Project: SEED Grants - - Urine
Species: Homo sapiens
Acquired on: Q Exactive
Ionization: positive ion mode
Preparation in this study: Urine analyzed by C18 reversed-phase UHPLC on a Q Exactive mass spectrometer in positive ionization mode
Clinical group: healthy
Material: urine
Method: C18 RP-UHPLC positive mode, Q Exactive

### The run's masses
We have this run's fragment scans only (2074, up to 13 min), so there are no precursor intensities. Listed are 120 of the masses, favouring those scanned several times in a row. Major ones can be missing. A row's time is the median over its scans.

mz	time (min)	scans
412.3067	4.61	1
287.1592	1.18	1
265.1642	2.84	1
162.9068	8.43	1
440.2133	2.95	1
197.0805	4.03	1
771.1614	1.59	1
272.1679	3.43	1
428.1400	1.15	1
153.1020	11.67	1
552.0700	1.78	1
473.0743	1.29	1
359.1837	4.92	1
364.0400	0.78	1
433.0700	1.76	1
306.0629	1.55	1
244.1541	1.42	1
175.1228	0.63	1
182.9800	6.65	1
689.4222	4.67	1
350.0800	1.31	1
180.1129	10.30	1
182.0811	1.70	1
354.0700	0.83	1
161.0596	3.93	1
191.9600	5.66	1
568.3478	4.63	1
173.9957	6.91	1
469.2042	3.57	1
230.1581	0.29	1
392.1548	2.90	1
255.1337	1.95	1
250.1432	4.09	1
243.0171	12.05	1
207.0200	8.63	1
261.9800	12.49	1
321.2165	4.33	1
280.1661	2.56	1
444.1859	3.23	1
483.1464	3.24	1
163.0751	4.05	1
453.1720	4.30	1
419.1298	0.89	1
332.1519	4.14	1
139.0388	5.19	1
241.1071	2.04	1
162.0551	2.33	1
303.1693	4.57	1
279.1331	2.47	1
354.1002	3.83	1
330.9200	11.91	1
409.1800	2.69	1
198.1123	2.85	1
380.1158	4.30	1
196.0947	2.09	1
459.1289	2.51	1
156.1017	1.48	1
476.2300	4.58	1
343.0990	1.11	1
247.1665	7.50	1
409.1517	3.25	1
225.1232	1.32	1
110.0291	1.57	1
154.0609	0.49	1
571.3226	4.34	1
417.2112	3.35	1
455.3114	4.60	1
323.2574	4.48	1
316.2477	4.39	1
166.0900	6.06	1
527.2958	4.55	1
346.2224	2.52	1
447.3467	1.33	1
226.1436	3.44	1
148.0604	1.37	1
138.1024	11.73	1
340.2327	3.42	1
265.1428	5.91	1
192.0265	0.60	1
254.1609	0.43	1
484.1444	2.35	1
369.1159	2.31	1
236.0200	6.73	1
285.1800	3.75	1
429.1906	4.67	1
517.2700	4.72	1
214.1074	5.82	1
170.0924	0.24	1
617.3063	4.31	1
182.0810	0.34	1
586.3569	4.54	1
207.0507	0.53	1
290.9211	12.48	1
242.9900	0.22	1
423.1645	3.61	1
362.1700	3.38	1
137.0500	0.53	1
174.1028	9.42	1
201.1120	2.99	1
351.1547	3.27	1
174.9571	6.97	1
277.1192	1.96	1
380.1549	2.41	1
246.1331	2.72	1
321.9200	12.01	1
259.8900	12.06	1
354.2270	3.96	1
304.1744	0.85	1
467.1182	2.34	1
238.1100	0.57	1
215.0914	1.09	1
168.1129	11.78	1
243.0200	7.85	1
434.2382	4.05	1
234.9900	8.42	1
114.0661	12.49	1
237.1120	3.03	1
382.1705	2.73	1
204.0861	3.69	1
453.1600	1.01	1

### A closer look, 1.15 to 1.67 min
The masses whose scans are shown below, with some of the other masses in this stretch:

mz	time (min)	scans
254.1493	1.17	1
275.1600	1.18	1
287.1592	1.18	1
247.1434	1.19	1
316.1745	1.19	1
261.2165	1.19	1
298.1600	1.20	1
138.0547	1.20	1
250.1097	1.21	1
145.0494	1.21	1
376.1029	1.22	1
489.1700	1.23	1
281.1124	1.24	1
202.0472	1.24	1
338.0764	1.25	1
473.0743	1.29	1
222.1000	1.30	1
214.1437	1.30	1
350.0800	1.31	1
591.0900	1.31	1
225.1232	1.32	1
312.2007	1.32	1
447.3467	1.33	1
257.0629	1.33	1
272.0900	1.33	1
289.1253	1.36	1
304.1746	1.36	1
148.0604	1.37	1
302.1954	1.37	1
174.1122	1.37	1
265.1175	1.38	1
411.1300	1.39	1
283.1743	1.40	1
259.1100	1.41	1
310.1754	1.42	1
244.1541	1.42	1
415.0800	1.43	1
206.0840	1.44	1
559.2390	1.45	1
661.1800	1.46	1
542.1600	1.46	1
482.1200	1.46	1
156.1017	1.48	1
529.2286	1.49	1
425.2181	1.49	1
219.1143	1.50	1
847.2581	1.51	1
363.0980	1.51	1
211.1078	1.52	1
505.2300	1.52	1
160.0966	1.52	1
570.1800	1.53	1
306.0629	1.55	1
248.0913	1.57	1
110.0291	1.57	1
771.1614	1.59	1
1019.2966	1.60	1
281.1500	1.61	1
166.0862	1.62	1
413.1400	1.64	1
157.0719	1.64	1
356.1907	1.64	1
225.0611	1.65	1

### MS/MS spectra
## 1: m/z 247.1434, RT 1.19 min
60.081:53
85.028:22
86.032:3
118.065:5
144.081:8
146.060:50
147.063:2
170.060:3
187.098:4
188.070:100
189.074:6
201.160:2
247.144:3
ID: Neutral formula C14H18N2O2 ([M+H]+); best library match Hypaphorine, SMILES C[N+](C)(C)C(Cc1c[nH]c2ccccc12)C(=O)[O-]. Compound class: Organic acids and derivatives / Carboxylic acids and derivatives.
Peak assignments: 247.144 precursor | 188.070 C11H10NO2+ | 170.060 C11H8NO+ | 146.060 C9H8NO+ | 144.081 C10H10N+ | 118.065 C8H8N+ (piece *c1c[nH]c2ccccc12) | 60.081 C3H10N+ protonated trimethylamine

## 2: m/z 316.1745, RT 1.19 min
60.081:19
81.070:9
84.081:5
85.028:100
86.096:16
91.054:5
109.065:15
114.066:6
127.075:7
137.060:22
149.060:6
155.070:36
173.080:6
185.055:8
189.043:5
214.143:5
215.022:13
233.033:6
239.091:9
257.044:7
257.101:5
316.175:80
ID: Lipid: CAR 8:2;O2 (C15H25NO6, [M+H]+).
Peak assignments: 316.175 precursor | 257.101 C12H17O6+ | 239.091 C12H15O5+ | 214.143 C11H20NO3+ | 173.080 C8H13O4+ | 155.070 C8H11O3+ | 149.060 C9H9O2+ | 137.060 C8H9O2+ | 127.075 C7H11O2+ | 109.065 C7H9O+ | 91.054 C7H7+ | 86.096 C5H12N+ | 85.028 C4H5O2+ | 84.081 C5H10N+ | 81.070 C6H9+ | 60.081 C3H10N+

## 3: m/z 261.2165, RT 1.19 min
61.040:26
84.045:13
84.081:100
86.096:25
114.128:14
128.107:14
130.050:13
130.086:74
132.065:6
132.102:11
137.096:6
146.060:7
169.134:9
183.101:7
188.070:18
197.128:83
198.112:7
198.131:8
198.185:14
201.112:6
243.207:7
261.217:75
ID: The ion is C13H29N2O3+. Confidence 0.93. Likely class: Carboxylic acids and derivatives. A better scan would help confirm this.
Peak assignments: 261.217 precursor | 243.207 C13H27N2O2+ | 198.185 C12H24NO+ | 137.096 C9H13O+ | 132.102 C6H14NO2+ | 132.065 C5H10NO3+ | 130.086 C6H12NO2+ | 130.050 C5H8NO3+ | 128.107 C7H14NO+ | 114.128 C7H16N+ | 86.096 C5H12N+ | 84.081 C5H10N+ | 84.045 C4H6NO+

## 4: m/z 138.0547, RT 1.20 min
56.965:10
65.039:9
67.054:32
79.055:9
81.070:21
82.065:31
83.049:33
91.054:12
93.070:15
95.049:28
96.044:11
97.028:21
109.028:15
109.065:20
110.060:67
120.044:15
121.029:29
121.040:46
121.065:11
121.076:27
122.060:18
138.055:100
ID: The ion is C7H8NO2+. Confidence 0.98.
Peak assignments: 138.055 precursor | 121.029 C7H5O2+ | 120.044 C7H6NO+ | 110.060 C6H8NO+ | 109.028 C6H5O2+ | 97.028 C5H5O2+ | 96.044 C5H6NO+ | 95.049 C6H7O+ | 83.049 C5H7O+ | 82.065 C5H8N+ | 79.055 C6H7+ | 67.054 C5H7+ | 65.039 C5H5+

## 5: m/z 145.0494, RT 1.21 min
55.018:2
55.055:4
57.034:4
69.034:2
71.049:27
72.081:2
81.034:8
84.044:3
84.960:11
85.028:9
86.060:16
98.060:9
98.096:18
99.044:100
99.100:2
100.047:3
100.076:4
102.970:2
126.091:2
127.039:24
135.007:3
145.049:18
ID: The ion is C6H9O4+. Confidence 1.00.
Peak assignments: 145.049 precursor | 127.039 C6H7O3+ | 99.044 C5H7O2+ | 85.028 C4H5O2+ | 81.034 C5H5O+ | 71.049 C4H7O+

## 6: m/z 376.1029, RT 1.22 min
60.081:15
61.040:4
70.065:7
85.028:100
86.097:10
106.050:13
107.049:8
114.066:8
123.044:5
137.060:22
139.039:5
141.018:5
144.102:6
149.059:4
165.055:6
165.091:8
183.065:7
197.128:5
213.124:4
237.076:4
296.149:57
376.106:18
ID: Ion C15H22NO8S+, likely [M+H]+ of C15H21NO8S; structure open. Confidence 0.70.
Candidates for C15H21NO8S [M+H]+, with the chance of each: C[N+](C)(C)CC(CC(=O)[O-])OC(=O)Cc1cccc(OS(=O)(=O)O)c1 (in silico) (0.07) | C[N+](C)(C)CC(CC(=O)[O-])OC(=O)Cc1ccc(OS(=O)(=O)O)cc1 (in silico) (0.04) | something else (0.89)
Peak assignments: 376.106 precursor | 296.149 C15H22NO5+ | 237.076 C12H13O5+ | 183.065 C9H11O4+ | 165.091 C10H13O2+ | 165.055 C9H9O3+ | 144.102 C7H14NO2+ | 141.018 C6H5O4+ | 139.039 C7H7O3+ | 137.060 C8H9O2+ | 123.044 C7H7O2+ | 107.049 C7H7O+ | 106.050 C3H8NO3+ | 86.097 C5H12N+ | 85.028 C4H5O2+ | 70.065 C4H8N+ | 60.081 C3H10N+

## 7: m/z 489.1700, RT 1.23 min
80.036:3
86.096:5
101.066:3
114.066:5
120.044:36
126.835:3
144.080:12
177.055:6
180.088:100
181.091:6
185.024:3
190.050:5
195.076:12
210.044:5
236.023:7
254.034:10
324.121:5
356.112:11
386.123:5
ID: Ion formula probably C20H29N2O12+. A better scan would help confirm this.

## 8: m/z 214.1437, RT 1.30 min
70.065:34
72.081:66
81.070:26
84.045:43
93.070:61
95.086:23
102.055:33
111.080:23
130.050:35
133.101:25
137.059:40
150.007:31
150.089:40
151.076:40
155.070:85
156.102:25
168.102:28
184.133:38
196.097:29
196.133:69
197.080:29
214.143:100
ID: The ion is C11H20NO3+. Confidence 0.99.
Peak assignments: 214.143 precursor | 196.133 C11H18NO2+ | 184.133 C10H18NO2+ | 168.102 C9H14NO2+ | 156.102 C8H14NO2+ | 155.070 C8H11O3+ | 151.076 C9H11O2+ | 137.059 C8H9O2+ | 133.101 C10H13+ | 130.050 C5H8NO3+ | 111.080 C7H11O+ | 102.055 C4H8NO2+ | 95.086 C7H11+ | 93.070 C7H9+ | 84.045 C4H6NO+ | 81.070 C6H9+ | 72.081 C4H10N+ | 70.065 C4H8N+

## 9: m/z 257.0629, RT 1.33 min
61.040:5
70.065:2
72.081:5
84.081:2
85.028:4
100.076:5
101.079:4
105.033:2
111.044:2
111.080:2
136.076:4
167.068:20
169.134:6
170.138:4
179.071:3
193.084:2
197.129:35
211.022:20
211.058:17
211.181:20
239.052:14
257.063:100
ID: Ion C9H14NaO7+, likely [M+Na]+ of C9H14O7; structure open.

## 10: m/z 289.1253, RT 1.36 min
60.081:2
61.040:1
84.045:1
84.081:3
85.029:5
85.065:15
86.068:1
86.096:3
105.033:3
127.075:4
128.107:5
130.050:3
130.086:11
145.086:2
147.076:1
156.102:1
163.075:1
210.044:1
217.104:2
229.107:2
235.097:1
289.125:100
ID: Tentative formulas, best first: C9H17N6O5+ 0.09. Small ions: 156.102 C8H14NO2+, 147.076 C5H11N2O3+, 145.086 C7H13O3+, 130.086 C6H12NO2+, 130.050 C5H8NO3+, 128.107 C7H14NO+, 127.075 C7H11O2+, 86.096 C5H12N+, 85.065 C5H9O+, 85.029 C4H5O2+, 84.081 C5H10N+, 84.045 C4H6NO+, 60.081 C3H10N+. Commonly read as 86.096 (leucine or isoleucine immonium), 85.029 (the acylcarnitine marker), 84.081 (lysine or pipecolate immonium), though other structures fit.

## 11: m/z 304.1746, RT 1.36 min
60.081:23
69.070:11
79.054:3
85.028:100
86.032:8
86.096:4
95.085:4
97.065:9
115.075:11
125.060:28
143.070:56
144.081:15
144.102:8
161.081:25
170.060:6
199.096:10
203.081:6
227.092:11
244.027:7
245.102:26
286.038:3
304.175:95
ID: acylcarnitine; CAR 7:1;O2; C14H25NO6; [M+H]+.
Peak assignments: 304.175 precursor | 245.102 C11H17O6+ | 227.092 C11H15O5+ | 199.096 C10H15O4+ | 161.081 C7H13O4+ | 144.102 C7H14NO2+ | 144.081 C10H10N+ | 143.070 C7H11O3+ | 125.060 C7H9O2+ | 115.075 C6H11O2+ | 97.065 C6H9O+ | 85.028 C4H5O2+ | 69.070 C5H9+ | 60.081 C3H10N+

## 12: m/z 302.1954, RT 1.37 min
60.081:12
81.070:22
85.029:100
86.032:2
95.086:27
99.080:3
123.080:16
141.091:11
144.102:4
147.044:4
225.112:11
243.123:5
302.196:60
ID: Lipid: CAR 8:1;O (C15H27NO5, [M+H]+).
Peak assignments: 302.196 precursor | 243.123 C12H19O5+ | 225.112 C12H17O4+ | 147.044 C9H7O2+ | 141.091 C8H13O2+ | 123.080 C8H11O+ | 95.086 C7H11+ | 85.029 C4H5O2+ | 81.070 C6H9+ | 60.081 C3H10N+

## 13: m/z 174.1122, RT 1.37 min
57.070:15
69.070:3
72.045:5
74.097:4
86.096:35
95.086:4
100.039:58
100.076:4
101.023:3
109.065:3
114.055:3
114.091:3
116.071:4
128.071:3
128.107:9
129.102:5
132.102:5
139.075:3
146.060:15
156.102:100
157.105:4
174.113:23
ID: Ion C8H16NO3+, likely [M+H]+ of C8H15NO3; structure open. Confidence 0.96.
Candidates for C8H15NO3 [M+H]+, with the chance of each: 4-(butylamino)-4-oxobutanoic acid, CCCCNC(=O)CCC(=O)O (0.10) | something else (0.90)
Peak assignments: 174.113 precursor | 156.102 C8H14NO2+ | 132.102 C6H14NO2+ | 128.107 C7H14NO+ | 100.076 C5H10NO+ | 100.039 C4H6NO2+ | 95.086 C7H11+ | 86.096 C5H12N+ | 74.097 C4H12N+ | 72.045 C3H6NO+ | 57.070 C4H9+

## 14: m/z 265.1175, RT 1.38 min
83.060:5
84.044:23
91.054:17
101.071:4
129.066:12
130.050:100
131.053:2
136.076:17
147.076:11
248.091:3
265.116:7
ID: Phenylacetylglutamine, C13H16N2O4, [M+H]+, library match (level 2). SMILES NC(=O)CCC(NC(=O)Cc1ccccc1)C(=O)O. Class: Carboxylic acids and derivatives.
Peak assignments: 265.116 precursor | 248.091 C13H14NO4+ | 147.076 C5H11N2O3+ (piece *NC(CCC(N)=O)C(=O)O) | 136.076 C8H10NO+ (piece *NC(=O)Cc1ccccc1) | 130.050 C5H8NO3+ (piece *C(CCC(N)=O)C(=O)O) | 129.066 C5H9N2O2+ | 101.071 C4H9N2O+ | 91.054 C7H7+ benzyl/tropylium | 84.044 C4H6NO+ | 83.060 C4H7N2+

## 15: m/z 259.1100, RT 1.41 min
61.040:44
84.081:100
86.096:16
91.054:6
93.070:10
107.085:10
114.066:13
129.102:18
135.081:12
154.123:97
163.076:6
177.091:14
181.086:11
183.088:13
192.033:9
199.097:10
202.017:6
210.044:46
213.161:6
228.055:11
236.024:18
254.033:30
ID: Small ions: 154.123 C9H16NO+, 135.081 C9H11O+, 129.102 C6H13N2O+, 107.085 C8H11+, 93.070 C7H9+, 91.054 C7H7+, 86.096 C5H12N+, 84.081 C5H10N+. Commonly read as 86.096 (leucine or isoleucine immonium), 84.081 (lysine or pipecolate immonium), though other structures fit.

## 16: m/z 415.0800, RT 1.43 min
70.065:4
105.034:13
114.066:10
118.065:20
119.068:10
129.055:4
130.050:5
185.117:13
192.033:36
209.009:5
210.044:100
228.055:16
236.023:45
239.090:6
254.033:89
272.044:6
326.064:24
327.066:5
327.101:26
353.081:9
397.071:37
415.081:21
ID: Tentative formulas, best first: C19H16ClN4O5+ 0.20. Neutral losses: H2O to 397.071. Small ions: 118.065 C8H8N+, 114.066 C4H8N3O+.

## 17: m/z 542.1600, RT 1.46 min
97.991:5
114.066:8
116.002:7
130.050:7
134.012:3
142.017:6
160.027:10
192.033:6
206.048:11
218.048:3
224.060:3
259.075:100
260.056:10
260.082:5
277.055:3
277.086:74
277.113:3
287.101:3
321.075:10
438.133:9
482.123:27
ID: Small ions: 130.050 C5H8NO3+, 114.066 C4H8N3O+.

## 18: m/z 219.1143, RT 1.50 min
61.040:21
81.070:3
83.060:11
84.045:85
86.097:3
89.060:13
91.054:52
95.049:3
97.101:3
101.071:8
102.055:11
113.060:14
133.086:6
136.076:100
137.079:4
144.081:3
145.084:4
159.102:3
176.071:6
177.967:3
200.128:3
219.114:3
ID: Small ions: 136.076 C8H10NO+, 113.060 C6H9O2+, 102.055 C4H8NO2+, 101.071 C4H9N2O+, 91.054 C7H7+, 89.060 C4H9O2+, 84.045 C4H6NO+, 83.060 C4H7N2+. Commonly read as 136.076 (tyrosine immonium), 91.054 (benzyl or tropylium), 84.045 (glutamate or glutamine fragment), though other structures fit.

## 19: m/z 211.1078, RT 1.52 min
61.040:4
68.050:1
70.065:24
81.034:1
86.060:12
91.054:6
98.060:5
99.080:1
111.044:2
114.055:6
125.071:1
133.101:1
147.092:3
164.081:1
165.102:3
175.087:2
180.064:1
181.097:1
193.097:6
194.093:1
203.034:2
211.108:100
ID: The ion is C10H15N2O3+. Confidence 1.00. Likely class: Carboxylic acids and derivatives.
Candidates for C10H14N2O3 [M+H]+, with the chance of each: Cyclic-Pro-hyp, O=C1C2CC(O)CN2C(=O)C2CCCN12 (0.28) | Pelopurin A, O=C1C2CCCN2C(=O)C2(O)CCCN12 (0.04) | O=C1C2C(O)CCN2C(=O)C2CCCN12 (in silico) (0.04) | something else (0.64)
Peak assignments: 211.108 precursor | 193.097 C10H13N2O2+ | 175.087 C10H11N2O+ | 165.102 C9H13N2O+ | 147.092 C9H11N2+ | 114.055 C5H8NO2+ | 111.044 C6H7O2+ | 98.060 C5H8NO+ | 91.054 C7H7+ | 86.060 C4H8NO+ | 70.065 C4H8N+

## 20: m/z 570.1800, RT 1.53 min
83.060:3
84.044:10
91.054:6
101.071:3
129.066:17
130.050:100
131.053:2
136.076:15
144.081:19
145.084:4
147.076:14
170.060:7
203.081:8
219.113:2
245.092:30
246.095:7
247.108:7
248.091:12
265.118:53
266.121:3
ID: Small ions: 147.076 C5H11N2O3+, 144.081 C10H10N+, 136.076 C8H10NO+, 130.050 C5H8NO3+, 129.066 C5H9N2O2+, 91.054 C7H7+, 84.044 C4H6NO+.

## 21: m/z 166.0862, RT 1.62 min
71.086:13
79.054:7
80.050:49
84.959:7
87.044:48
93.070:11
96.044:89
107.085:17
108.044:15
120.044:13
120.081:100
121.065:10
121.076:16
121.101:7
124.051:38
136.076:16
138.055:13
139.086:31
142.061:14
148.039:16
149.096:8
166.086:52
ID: Ion C9H12NO2+, likely [M+H]+ of C9H11NO2; structure open. Confidence 0.97.
Candidates for C9H11NO2 [M+H]+, with the chance of each: 4-Hydroxy-1-(3-pyridinyl)-1-butanone, O=C(CCCO)c1cccnc1 (0.25) | 5-(3-Pyridyl)-2-hydroxytetrahydrofuran, OC1CCC(c2cccnc2)O1 (0.06) | O=C1C2=C(C=CCCN2)CC1O (in silico) (0.04) | something else (0.65)
Peak assignments: 166.086 precursor | 138.055 C7H8NO2+ | 136.076 C8H10NO+ | 121.065 C8H9O+ | 120.081 C8H10N+ | 120.044 C7H6NO+ | 108.044 C6H6NO+ | 107.085 C8H11+ | 96.044 C5H6NO+ | 93.070 C7H9+ | 87.044 C4H7O2+ | 80.050 C5H6N+ | 79.054 C6H7+

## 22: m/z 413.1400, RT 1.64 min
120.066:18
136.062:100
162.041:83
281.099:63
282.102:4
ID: [M+H]+, C15H20N6O8, CC(O)C(NC(=O)Nc1ncnc2c1ncn2C1OC(CO)C(O)C1O)C(=O)O, N6-Threonylcarbamoyladenosine [level 2]. Belongs to Purine nucleosides.
Peak assignments: 281.099 C10H13N6O4+ (piece *n1cnc2c(NC(=O)NC(C(=O)O)C(C)O)ncnc21) | 162.041 C6H4N5O+ | 136.062 C5H6N5+ protonated adenine | 120.066 C4H10NO3+ (piece *NC(C(=O)O)C(C)O)

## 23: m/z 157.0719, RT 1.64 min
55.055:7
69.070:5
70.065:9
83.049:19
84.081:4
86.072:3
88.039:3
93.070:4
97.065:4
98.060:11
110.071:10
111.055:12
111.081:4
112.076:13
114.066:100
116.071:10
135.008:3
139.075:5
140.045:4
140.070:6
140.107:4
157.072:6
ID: The ion is C5H9N4O2+. Confidence 1.00.
Peak assignments: 157.072 precursor | 140.045 C5H6N3O2+ | 114.066 C4H8N3O+ | 70.065 C4H8N+

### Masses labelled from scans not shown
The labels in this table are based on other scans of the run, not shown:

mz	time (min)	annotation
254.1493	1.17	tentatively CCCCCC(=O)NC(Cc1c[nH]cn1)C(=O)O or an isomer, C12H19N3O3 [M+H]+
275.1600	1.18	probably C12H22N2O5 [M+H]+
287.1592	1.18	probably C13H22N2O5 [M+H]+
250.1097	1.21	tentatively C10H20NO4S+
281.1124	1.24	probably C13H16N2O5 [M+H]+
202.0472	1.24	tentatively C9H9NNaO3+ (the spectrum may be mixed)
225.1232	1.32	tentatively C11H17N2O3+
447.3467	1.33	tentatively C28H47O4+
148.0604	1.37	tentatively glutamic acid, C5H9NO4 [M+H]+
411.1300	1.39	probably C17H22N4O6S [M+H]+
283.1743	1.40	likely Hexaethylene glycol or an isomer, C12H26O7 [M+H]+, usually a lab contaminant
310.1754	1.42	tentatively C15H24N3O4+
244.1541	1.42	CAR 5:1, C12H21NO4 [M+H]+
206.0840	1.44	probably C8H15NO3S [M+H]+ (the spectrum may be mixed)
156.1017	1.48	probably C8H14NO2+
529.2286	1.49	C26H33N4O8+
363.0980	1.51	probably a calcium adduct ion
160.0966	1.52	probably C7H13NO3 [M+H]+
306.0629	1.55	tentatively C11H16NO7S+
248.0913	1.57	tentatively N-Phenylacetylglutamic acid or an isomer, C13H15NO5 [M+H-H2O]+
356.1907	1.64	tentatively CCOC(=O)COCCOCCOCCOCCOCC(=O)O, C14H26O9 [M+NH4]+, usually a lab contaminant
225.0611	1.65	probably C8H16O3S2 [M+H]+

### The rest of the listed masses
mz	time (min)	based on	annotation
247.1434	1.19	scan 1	putatively Hypaphorine, C14H18N2O2 [M+H]+
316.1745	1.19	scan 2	CAR 8:2;O2, C15H25NO6 [M+H]+
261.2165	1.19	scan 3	probably C13H29N2O3+
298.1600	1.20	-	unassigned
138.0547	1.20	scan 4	C7H8NO2+
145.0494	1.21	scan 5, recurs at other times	C6H9O4+ (perhaps background, or a peak's tail)
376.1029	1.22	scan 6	probably C15H21NO8S [M+H]+
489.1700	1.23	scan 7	tentatively C20H29N2O12+
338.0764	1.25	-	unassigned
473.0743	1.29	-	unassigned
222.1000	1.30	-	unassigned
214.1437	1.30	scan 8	C11H20NO3+
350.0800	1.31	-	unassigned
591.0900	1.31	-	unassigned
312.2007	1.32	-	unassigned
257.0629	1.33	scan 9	probably C9H14O7 [M+Na]+
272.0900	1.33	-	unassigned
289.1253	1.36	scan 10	unassigned
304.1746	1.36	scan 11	CAR 7:1;O2, C14H25NO6 [M+H]+
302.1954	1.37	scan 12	CAR 8:1;O, C15H27NO5 [M+H]+
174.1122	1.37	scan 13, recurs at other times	probably C8H15NO3 [M+H]+ (perhaps background, or a peak's tail)
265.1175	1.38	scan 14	putatively Phenylacetylglutamine, C13H16N2O4 [M+H]+
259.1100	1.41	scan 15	unassigned
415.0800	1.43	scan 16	unassigned
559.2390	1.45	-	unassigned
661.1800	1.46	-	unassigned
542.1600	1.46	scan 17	unassigned
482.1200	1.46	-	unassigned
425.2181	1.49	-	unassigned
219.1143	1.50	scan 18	unassigned
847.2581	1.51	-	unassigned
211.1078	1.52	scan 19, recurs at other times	C10H15N2O3+ (perhaps background, or a peak's tail)
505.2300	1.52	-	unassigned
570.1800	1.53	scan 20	unassigned
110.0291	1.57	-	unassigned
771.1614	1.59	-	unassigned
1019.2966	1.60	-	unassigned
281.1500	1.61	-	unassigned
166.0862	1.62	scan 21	probably C9H11NO2 [M+H]+
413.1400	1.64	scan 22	putatively N6-Threonylcarbamoyladenosine, C15H20N6O8 [M+H]+
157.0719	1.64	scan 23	C5H9N4O2+